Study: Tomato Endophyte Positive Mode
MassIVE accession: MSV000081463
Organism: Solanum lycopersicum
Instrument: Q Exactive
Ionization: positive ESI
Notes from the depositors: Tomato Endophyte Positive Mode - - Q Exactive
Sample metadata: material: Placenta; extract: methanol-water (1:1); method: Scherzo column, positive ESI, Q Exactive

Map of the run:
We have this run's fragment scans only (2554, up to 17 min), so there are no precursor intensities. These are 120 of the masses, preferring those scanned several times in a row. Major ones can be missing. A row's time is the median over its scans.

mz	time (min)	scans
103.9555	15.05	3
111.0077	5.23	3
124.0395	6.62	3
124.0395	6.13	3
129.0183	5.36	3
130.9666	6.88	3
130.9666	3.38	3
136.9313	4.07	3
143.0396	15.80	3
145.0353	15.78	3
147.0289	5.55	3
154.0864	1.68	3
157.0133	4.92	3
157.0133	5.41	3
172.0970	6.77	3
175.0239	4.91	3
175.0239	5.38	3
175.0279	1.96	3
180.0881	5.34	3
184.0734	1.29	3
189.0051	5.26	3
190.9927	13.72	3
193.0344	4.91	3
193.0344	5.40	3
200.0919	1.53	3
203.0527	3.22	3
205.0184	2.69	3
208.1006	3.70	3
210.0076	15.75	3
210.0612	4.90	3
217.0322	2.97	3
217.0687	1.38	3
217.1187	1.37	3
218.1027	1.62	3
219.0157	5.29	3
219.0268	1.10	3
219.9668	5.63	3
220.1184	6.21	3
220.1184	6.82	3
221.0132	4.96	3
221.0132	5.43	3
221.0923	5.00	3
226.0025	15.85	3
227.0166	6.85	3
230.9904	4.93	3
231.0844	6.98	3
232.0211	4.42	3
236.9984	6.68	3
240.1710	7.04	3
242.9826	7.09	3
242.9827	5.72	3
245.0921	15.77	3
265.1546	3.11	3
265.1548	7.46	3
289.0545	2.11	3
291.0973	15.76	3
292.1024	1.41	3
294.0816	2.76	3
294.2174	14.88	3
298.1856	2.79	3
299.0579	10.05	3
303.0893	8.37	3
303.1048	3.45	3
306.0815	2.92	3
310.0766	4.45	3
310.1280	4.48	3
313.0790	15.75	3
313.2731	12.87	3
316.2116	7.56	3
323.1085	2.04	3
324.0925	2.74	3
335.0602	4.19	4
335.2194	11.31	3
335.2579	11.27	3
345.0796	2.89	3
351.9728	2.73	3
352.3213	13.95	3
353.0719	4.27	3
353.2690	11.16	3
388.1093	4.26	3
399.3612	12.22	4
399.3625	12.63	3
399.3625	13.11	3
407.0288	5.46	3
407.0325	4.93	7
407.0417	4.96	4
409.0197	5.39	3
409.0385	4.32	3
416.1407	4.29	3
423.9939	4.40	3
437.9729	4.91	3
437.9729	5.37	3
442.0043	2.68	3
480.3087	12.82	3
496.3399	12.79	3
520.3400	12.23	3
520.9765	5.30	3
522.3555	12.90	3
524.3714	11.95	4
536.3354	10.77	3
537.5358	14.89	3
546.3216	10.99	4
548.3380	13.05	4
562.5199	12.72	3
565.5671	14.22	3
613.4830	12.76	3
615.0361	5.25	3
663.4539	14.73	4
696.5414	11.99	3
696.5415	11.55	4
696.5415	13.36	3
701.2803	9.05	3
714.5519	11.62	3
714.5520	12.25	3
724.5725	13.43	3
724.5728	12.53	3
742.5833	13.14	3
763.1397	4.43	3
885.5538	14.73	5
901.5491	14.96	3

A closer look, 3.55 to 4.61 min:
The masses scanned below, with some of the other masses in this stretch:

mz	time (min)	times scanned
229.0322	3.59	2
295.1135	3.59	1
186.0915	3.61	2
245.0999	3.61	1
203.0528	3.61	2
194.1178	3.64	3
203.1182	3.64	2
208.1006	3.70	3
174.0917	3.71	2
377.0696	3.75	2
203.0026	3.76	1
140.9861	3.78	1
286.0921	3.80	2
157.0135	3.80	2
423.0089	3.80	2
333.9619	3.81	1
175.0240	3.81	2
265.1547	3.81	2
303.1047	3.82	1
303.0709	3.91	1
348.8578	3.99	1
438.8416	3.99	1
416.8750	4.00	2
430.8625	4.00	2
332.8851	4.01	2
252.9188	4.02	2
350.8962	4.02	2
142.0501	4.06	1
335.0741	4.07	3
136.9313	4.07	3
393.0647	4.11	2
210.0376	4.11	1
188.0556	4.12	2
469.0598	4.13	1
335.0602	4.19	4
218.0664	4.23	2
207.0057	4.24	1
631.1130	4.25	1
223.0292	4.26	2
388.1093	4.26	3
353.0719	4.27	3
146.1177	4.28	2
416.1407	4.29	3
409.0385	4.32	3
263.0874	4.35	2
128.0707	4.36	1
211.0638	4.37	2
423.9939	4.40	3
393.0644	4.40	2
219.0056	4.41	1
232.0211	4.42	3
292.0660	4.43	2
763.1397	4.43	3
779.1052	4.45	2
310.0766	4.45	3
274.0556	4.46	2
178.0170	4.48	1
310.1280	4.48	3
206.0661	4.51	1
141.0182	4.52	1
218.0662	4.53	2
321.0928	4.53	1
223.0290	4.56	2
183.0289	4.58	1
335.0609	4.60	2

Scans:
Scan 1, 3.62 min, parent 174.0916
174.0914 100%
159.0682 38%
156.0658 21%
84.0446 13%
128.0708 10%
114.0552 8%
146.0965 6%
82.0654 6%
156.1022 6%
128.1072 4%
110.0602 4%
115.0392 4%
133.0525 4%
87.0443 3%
Composition C11H12NO+; not identified further. Possibly formed in the source.
Annotated peaks: 174.0914 = precursor; 159.0682 = C10H9NO+•; 146.0965 = C10H12N+; 110.0602 = C6H8NO+; 84.0446 = C4H6NO+; 82.0654 = C5H8N+

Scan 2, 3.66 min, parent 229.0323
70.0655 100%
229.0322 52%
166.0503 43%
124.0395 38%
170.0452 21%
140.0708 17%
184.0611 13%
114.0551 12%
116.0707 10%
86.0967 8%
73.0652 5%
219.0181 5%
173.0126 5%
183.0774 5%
Low-mass fragments fit 124.0395 C6H6NO2+. No confident formula. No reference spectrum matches.

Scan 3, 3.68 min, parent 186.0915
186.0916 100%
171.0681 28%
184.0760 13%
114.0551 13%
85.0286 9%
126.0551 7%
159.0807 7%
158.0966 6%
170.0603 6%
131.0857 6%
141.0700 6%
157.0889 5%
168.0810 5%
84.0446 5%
Mass differences fit H2O to 168.0810, HCN to 159.0807, CO to 158.0966, CH3NO to 141.0700. Low-mass fragments fit 158.0966 C11H12N+, 141.0700 C11H9+, 131.0857 C10H11+. No confident formula. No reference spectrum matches.

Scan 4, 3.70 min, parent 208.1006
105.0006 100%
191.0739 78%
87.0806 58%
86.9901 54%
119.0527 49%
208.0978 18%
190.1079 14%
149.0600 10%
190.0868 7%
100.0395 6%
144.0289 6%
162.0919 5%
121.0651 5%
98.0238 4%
Composition C8H18NO3S+; not identified further. Likely class: Carboxylic acids and derivatives.
Annotated peaks: 191.0739 = C8H15O3S+; 121.0651 = C8H9O+; 119.0527 = C5H11OS+; 105.0006 = C3H5O2S+; 100.0395 = C4H6NO2+; 98.0238 = C4H4NO2+; 87.0806 = C5H11O+; 86.9901 = C3H3OS+

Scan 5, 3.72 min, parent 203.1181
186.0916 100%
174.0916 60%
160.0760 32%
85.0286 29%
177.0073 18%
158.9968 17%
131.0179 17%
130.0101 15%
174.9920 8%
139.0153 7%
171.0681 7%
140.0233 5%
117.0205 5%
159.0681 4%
C12H15N2O+; most likely C12H14N2O as [M+H]+. No structure assigned.
Annotated peaks: 186.0916 = C12H12NO+; 174.0916 = C11H12NO+; 160.0760 = C10H10NO+
Possible structures for C12H14N2O [M+H]+ (probability): Tetrahydroharmol, CC1NCCc2c1[nH]c1cc(O)ccc21 0.20; 1-methyl-2,3,4,9-tetrahydro-1H-pyrido[3,4-b]indol-6-ol, CC1NCCc2c1[nH]c1ccc(O)cc21 0.19; 1,2,3,4,5,6-hexahydroazepino[4,5-b]indol-8-ol, Oc1ccc2c3c([nH]c2c1)CCNCC3 0.03; not listed 0.58

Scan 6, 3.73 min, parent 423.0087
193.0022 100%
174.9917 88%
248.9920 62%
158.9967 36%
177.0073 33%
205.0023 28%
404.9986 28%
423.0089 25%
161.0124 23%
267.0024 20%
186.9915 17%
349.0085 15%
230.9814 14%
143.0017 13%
Level 4: C10H17O14P2+.
Annotated peaks: 423.0089 = precursor; 404.9986 = C10H15O13P2+; 349.0085 = C8H15O11P2+; 267.0024 = C4H13O9P2+; 248.9920 = C4H11O8P2+; 230.9814 = C4H9O7P2+; 205.0023 = C3H11O6P2+; 193.0022 = C2H11O6P2+; 186.9915 = C3H9O5P2+; 177.0073 = C2H11O5P2+; 174.9917 = C2H9O5P2+; 161.0124 = C2H11O4P2+; 158.9967 = C2H9O4P2+; 143.0017 = C2H9O3P2+

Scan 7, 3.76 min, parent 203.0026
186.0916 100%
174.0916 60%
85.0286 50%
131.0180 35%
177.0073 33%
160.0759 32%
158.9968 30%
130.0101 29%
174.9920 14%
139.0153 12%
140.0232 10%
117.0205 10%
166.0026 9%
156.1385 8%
Low-mass fragments fit 85.0286 C4H5O2+. No confident formula. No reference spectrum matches.

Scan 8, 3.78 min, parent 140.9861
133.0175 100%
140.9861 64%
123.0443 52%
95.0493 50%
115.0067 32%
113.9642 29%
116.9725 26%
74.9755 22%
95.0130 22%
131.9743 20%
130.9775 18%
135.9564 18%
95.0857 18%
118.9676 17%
No confident formula. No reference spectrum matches.

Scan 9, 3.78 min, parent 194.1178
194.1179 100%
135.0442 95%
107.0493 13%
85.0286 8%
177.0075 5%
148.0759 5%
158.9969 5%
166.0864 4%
Composition C11H16NO2+; not identified further.
Annotated peaks: 194.1179 = precursor; 166.0864 = C9H12NO2+; 148.0759 = C9H10NO+; 135.0442 = C8H7O2+; 107.0493 = C7H7O+; 85.0286 = C4H5O2+

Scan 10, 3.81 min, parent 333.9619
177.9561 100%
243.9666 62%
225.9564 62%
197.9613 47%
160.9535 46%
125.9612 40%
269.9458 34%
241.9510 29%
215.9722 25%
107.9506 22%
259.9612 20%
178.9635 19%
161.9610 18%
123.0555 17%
Reads as inorganic or metal-containing ion.

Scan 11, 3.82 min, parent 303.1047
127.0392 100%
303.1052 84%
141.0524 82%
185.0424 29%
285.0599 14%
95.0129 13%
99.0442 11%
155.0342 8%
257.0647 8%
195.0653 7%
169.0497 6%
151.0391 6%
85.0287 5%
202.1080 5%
Mass differences fit C6H10O5 to 141.0524. Low-mass fragments fit 127.0392 C6H7O3+, 99.0442 C5H7O2+, 95.0129 C5H3O2+, 85.0287 C4H5O2+. Formula candidates: C11H20NaO8+, score 0.16. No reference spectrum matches.

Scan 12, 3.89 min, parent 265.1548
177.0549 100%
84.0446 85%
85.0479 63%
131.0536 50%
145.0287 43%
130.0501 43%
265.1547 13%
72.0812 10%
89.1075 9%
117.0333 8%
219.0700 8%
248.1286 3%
Tentatively Feruloylputrescine, COc1cc(C=CC(=O)NCCCCN)ccc1O or a related isomer (C14H20N2O3, [M+H]+).
Annotated peaks: 265.1547 = precursor; 177.0549 = C10H9O3+; 145.0287 = C9H5O2+; 130.0501 = C5H8NO3+; 117.0333 = C8H5O+; 89.1075 = C4H13N2+; 84.0446 = C4H6NO+; 72.0812 = C4H10N+
Possible structures for C14H20N2O3 [M+H]+ (probability): Feruloylputrescine, COc1cc(C=CC(=O)NCCCCN)ccc1O 0.44; COc1ccc(C=CC(=O)NCCCCN)cc1O 0.28; not listed 0.28

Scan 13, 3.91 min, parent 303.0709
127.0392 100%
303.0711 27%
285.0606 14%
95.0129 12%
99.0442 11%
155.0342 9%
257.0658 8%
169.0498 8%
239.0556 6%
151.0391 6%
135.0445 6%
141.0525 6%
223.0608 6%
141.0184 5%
Ion formula probably C12H15O9+. This ion alone may not settle the call.
Annotated peaks: 303.0711 = precursor; 285.0606 = C12H13O8+; 257.0658 = C11H13O7+; 239.0556 = C11H11O6+; 223.0608 = C11H11O5+; 169.0498 = C8H9O4+; 155.0342 = C7H7O4+; 151.0391 = C8H7O3+; 141.0184 = C6H5O4+; 135.0445 = C8H7O2+; 127.0392 = C6H7O3+; 99.0442 = C5H7O2+; 95.0129 = C5H3O2+

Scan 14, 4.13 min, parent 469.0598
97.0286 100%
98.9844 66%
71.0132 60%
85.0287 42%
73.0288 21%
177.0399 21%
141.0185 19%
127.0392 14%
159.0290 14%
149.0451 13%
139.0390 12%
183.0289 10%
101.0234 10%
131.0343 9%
Low-mass fragments fit 159.0290 C6H7O5+, 141.0185 C6H5O4+, 139.0390 C7H7O3+, 127.0392 C6H7O3+, 101.0234 C4H5O3+, 97.0286 C5H5O2+, 85.0287 C4H5O2+, 73.0288 C3H5O2+, 71.0132 C3H3O2+. No confident formula. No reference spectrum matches.

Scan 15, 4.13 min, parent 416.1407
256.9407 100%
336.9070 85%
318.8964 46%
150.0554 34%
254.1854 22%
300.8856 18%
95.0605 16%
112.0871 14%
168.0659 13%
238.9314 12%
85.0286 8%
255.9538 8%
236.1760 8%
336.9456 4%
Low-mass fragments fit 168.0659 C8H10NO3+, 112.0871 C5H10N3+, 95.0605 C5H7N2+, 85.0286 C4H5O2+. No confident formula. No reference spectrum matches.

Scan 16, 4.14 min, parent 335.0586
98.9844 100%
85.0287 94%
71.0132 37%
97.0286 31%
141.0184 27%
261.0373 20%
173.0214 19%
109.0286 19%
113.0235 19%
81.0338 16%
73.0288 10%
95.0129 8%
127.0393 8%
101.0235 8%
Formula candidates: C10H16NaO11+, score 0.67. The first would be C10H16O11 as [M+Na]+. Under C10H16NaO11+: peaks explained: 141.0184 C6H5O4+, 127.0393 C6H7O3+, 113.0235 C5H5O3+, 109.0286 C6H5O2+, 101.0235 C4H5O3+, 97.0286 C5H5O2+, 95.0129 C5H3O2+, 85.0287 C4H5O2+, 81.0338 C5H5O+, 73.0288 C3H5O2+, 71.0132 C3H3O2+. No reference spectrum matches.

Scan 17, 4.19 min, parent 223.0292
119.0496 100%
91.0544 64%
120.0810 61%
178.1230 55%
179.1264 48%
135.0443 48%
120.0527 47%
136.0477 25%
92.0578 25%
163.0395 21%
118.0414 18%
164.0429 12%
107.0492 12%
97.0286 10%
Low-mass fragments fit 97.0286 C5H5O2+. No confident formula. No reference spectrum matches.

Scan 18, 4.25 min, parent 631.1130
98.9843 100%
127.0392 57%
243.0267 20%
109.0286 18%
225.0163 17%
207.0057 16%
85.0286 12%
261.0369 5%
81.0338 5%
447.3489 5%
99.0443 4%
Low-mass fragments fit 127.0392 C6H7O3+, 109.0286 C6H5O2+, 85.0286 C4H5O2+, 81.0338 C5H5O+. Formula candidates: C23H28NaO19+, score 0.09. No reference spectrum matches.

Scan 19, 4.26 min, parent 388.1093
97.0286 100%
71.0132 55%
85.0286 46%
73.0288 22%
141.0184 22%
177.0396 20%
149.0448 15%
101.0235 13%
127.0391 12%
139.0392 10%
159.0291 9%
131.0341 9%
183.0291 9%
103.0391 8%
C12H22NO13+; most likely C12H18O13 as [M+NH4]+. No structure assigned.
Annotated peaks: 183.0291 = C8H7O5+; 177.0396 = C6H9O6+; 159.0291 = C6H7O5+; 149.0448 = C5H9O5+; 141.0184 = C6H5O4+; 139.0392 = C7H7O3+; 131.0341 = C5H7O4+; 127.0391 = C6H7O3+; 103.0391 = C4H7O3+; 101.0235 = C4H5O3+; 97.0286 = C5H5O2+; 85.0286 = C4H5O2+; 73.0288 = C3H5O2+; 71.0132 = C3H3O2+
Possible structures for C12H18O13 [M+NH4]+ (probability): O=CC(O)C(O)C(O)C(O)C(=O)OC(C=O)C(O)C(O)C(O)C(=O)O 0.23; Digalacturonate, O=C(O)C1OC(OC2C(C(=O)O)OC(O)C(O)C2O)C(O)C(O)C1O 0.17; not listed 0.60

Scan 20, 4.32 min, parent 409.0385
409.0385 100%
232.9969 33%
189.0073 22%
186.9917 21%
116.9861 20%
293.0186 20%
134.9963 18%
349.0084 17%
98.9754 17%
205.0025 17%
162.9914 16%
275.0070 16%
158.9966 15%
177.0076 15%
Appears at about the same time as scan 19, and together they fit one molecule, C12H18O13, as [M+NH4]+ there and [M+K]+ here. From this scan alone: No confident formula. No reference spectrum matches.

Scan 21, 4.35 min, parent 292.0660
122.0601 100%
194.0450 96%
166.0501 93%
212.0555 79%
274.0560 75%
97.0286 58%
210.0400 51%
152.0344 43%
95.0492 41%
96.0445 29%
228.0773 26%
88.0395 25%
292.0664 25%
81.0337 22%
Level 4: C10H14NO9+.
Annotated peaks: 292.0664 = precursor; 274.0560 = C10H12NO8+; 212.0555 = C9H10NO5+; 210.0400 = C9H8NO5+; 194.0450 = C9H8NO4+; 166.0501 = C8H8NO3+; 152.0344 = C7H6NO3+; 122.0601 = C7H8NO+; 97.0286 = C5H5O2+; 96.0445 = C5H6NO+; 95.0492 = C6H7O+; 88.0395 = C3H6NO2+; 81.0337 = C5H5O+

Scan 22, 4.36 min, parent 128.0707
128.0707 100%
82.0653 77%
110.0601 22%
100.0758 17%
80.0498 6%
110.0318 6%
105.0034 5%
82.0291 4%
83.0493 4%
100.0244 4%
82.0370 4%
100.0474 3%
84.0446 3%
Composition C6H10NO2+; not identified further.
Annotated peaks: 128.0707 = precursor; 110.0601 = C6H8NO+; 100.0758 = C5H10NO+; 83.0493 = C5H7O+; 82.0653 = C5H8N+; 82.0291 = C4H4NO+; 80.0498 = C5H6N+

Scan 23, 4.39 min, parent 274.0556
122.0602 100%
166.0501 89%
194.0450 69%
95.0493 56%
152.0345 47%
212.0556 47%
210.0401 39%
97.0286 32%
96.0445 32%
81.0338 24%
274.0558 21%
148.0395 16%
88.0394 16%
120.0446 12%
Ion formula probably C10H12NO8+.
Annotated peaks: 274.0558 = precursor; 212.0556 = C9H10NO5+; 210.0401 = C9H8NO5+; 194.0450 = C9H8NO4+; 166.0501 = C8H8NO3+; 152.0345 = C7H6NO3+; 148.0395 = C8H6NO2+; 122.0602 = C7H8NO+; 120.0446 = C7H6NO+; 97.0286 = C5H5O2+; 96.0445 = C5H6NO+; 95.0493 = C6H7O+; 88.0394 = C3H6NO2+; 81.0338 = C5H5O+

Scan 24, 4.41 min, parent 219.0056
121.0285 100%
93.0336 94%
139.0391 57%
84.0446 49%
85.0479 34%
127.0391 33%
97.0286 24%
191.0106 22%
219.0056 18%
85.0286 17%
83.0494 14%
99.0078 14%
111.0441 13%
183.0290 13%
Ion formula probably C7H8O6P+.
Annotated peaks: 219.0056 = precursor; 191.0106 = C6H8O5P+; 139.0391 = C7H7O3+; 127.0391 = C6H7O3+; 121.0285 = C7H5O2+; 111.0441 = C6H7O2+; 99.0078 = C4H3O3+; 97.0286 = C5H5O2+; 93.0336 = C6H5O+; 85.0286 = C4H5O2+; 83.0494 = C5H7O+

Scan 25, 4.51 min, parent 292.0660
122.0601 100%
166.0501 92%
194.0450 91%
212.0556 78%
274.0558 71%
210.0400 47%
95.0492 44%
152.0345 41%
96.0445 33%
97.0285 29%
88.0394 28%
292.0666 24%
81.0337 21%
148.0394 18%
Precursor ion composition C10H14NO9+; no structure assigned.
Annotated peaks: 292.0666 = precursor; 274.0558 = C10H12NO8+; 212.0556 = C9H10NO5+; 210.0400 = C9H8NO5+; 194.0450 = C9H8NO4+; 166.0501 = C8H8NO3+; 152.0345 = C7H6NO3+; 148.0394 = C8H6NO2+; 122.0601 = C7H8NO+; 97.0285 = C5H5O2+; 96.0445 = C5H6NO+; 95.0492 = C6H7O+; 88.0394 = C3H6NO2+; 81.0337 = C5H5O+

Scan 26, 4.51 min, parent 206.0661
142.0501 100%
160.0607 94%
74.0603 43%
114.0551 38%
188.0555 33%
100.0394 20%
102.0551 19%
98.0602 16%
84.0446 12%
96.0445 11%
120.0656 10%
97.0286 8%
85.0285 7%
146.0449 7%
C7H12NO6+; most likely C7H11NO6 as [M+H]+. No structure assigned. Likely class: Carboxylic acids and derivatives.
Annotated peaks: 188.0555 = C7H10NO5+; 160.0607 = C6H10NO4+; 146.0449 = C5H8NO4+; 142.0501 = C6H8NO3+; 120.0656 = C4H10NO3+; 114.0551 = C5H8NO2+; 102.0551 = C4H8NO2+; 100.0394 = C4H6NO2+; 98.0602 = C5H8NO+; 97.0286 = C5H5O2+; 96.0445 = C5H6NO+; 85.0285 = C4H5O2+; 84.0446 = C4H6NO+; 74.0603 = C3H8NO+
Possible structures for C7H11NO6 [M+H]+ (probability): CC(O)C(NC(=O)CC(=O)O)C(=O)O (in silico) 0.19; 2-amino-4-(2-carboxyacetyl)oxybutanoic acid, NC(CCOC(=O)CC(=O)O)C(=O)O 0.06; not listed 0.75

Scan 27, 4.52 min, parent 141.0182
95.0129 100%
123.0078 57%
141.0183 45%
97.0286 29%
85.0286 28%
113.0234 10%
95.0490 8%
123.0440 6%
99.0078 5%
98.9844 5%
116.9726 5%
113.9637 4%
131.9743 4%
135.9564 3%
C6H5O4+; most likely C6H4O4 as [M+H]+. No structure assigned.
Annotated peaks: 141.0183 = precursor; 113.0234 = C5H5O3+; 99.0078 = C4H3O3+; 97.0286 = C5H5O2+; 95.0129 = C5H3O2+; 85.0286 = C4H5O2+
Possible structures for C6H4O4 [M+H]+ (probability): 2-(furan-2-yl)-2-oxoacetic acid, O=C(O)C(=O)c1ccco1 0.13; not listed 0.87

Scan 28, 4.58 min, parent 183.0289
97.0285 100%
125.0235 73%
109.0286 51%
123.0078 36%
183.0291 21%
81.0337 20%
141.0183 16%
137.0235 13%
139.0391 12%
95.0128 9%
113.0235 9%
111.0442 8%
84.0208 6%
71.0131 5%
Composition C8H7O5+; not identified further.
Annotated peaks: 183.0291 = precursor; 141.0183 = C6H5O4+; 139.0391 = C7H7O3+; 137.0235 = C7H5O3+; 125.0235 = C6H5O3+; 113.0235 = C5H5O3+; 111.0442 = C6H7O2+; 109.0286 = C6H5O2+; 97.0285 = C5H5O2+; 95.0128 = C5H3O2+; 81.0337 = C5H5O+; 71.0131 = C3H3O2+

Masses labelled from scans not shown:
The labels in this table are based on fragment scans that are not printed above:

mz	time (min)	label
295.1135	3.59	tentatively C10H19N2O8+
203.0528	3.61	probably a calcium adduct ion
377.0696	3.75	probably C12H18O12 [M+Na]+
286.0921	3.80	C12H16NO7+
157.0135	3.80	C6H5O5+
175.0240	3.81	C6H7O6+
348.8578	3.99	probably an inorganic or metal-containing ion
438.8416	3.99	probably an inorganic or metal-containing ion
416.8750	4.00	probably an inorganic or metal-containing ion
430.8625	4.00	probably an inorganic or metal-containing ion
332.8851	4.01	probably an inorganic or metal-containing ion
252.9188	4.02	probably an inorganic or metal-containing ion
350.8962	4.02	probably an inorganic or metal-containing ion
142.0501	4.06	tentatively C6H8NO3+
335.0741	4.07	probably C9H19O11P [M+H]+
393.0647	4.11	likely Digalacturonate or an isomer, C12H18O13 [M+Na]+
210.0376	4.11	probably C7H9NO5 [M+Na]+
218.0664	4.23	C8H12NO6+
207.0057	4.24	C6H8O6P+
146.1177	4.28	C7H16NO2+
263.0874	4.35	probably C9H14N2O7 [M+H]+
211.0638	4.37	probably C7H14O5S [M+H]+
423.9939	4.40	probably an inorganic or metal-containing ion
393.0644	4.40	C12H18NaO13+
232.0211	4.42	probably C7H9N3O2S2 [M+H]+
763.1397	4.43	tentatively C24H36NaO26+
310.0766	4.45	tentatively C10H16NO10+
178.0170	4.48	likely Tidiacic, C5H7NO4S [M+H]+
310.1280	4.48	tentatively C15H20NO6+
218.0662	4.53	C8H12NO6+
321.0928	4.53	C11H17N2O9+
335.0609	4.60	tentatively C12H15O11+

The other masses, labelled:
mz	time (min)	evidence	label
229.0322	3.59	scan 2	unlabelled
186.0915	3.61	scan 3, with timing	probably [M+H-NH3]+ of the molecule that gives 203.1182 (C12H14N2O)
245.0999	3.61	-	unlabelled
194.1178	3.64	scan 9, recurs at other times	C11H16NO2+ (perhaps background, or a peak's tail)
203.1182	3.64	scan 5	probably C12H14N2O [M+H]+
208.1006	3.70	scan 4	C8H18NO3S+
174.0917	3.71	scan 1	C11H12NO+
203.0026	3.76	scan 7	unlabelled
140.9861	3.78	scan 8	unlabelled
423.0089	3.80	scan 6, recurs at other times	C10H17O14P2+ (perhaps background, or a peak's tail)
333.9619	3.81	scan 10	probably an inorganic or metal-containing ion
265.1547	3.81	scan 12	tentatively Feruloylputrescine or an isomer, C14H20N2O3 [M+H]+
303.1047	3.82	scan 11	unlabelled
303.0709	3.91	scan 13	tentatively C12H15O9+
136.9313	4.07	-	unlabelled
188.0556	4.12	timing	probably [M+H]+ of the molecule that gives 210.0376 (C7H9NO5)
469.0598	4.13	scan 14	unlabelled
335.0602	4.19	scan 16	unlabelled
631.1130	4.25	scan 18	unlabelled
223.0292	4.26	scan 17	unlabelled
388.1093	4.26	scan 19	probably C12H18O13 [M+NH4]+
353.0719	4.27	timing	probably [M+H-H2O]+ of the molecule that gives 388.1093 (C12H18O13)
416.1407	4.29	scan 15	unlabelled
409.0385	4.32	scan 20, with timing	probably [M+K]+ of the molecule that gives 388.1093 (C12H18O13)
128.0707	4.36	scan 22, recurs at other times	C6H10NO2+ (perhaps background, or a peak's tail)
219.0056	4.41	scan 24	tentatively C7H8O6P+
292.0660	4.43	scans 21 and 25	C10H14NO9+
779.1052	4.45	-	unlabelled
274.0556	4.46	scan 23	tentatively C10H12NO8+
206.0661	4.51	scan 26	probably C7H11NO6 [M+H]+
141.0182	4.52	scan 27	probably C6H4O4 [M+H]+
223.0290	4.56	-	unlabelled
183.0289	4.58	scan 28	C8H7O5+

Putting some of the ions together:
- At 3.64 min, 2 masses probably come from one molecule, C12H14N2O: 203.1182 [M+H]+ and 186.0915 [M+H-NH3]+.
- At 4.11 min, 2 masses probably come from one molecule, C7H9NO5: 210.0376 [M+Na]+ and 188.0556 [M+H]+.
- At 4.26 min, 3 masses probably come from one molecule, C12H18O13: 388.1093 [M+NH4]+, 409.0385 [M+K]+ and 353.0719 [M+H-H2O]+.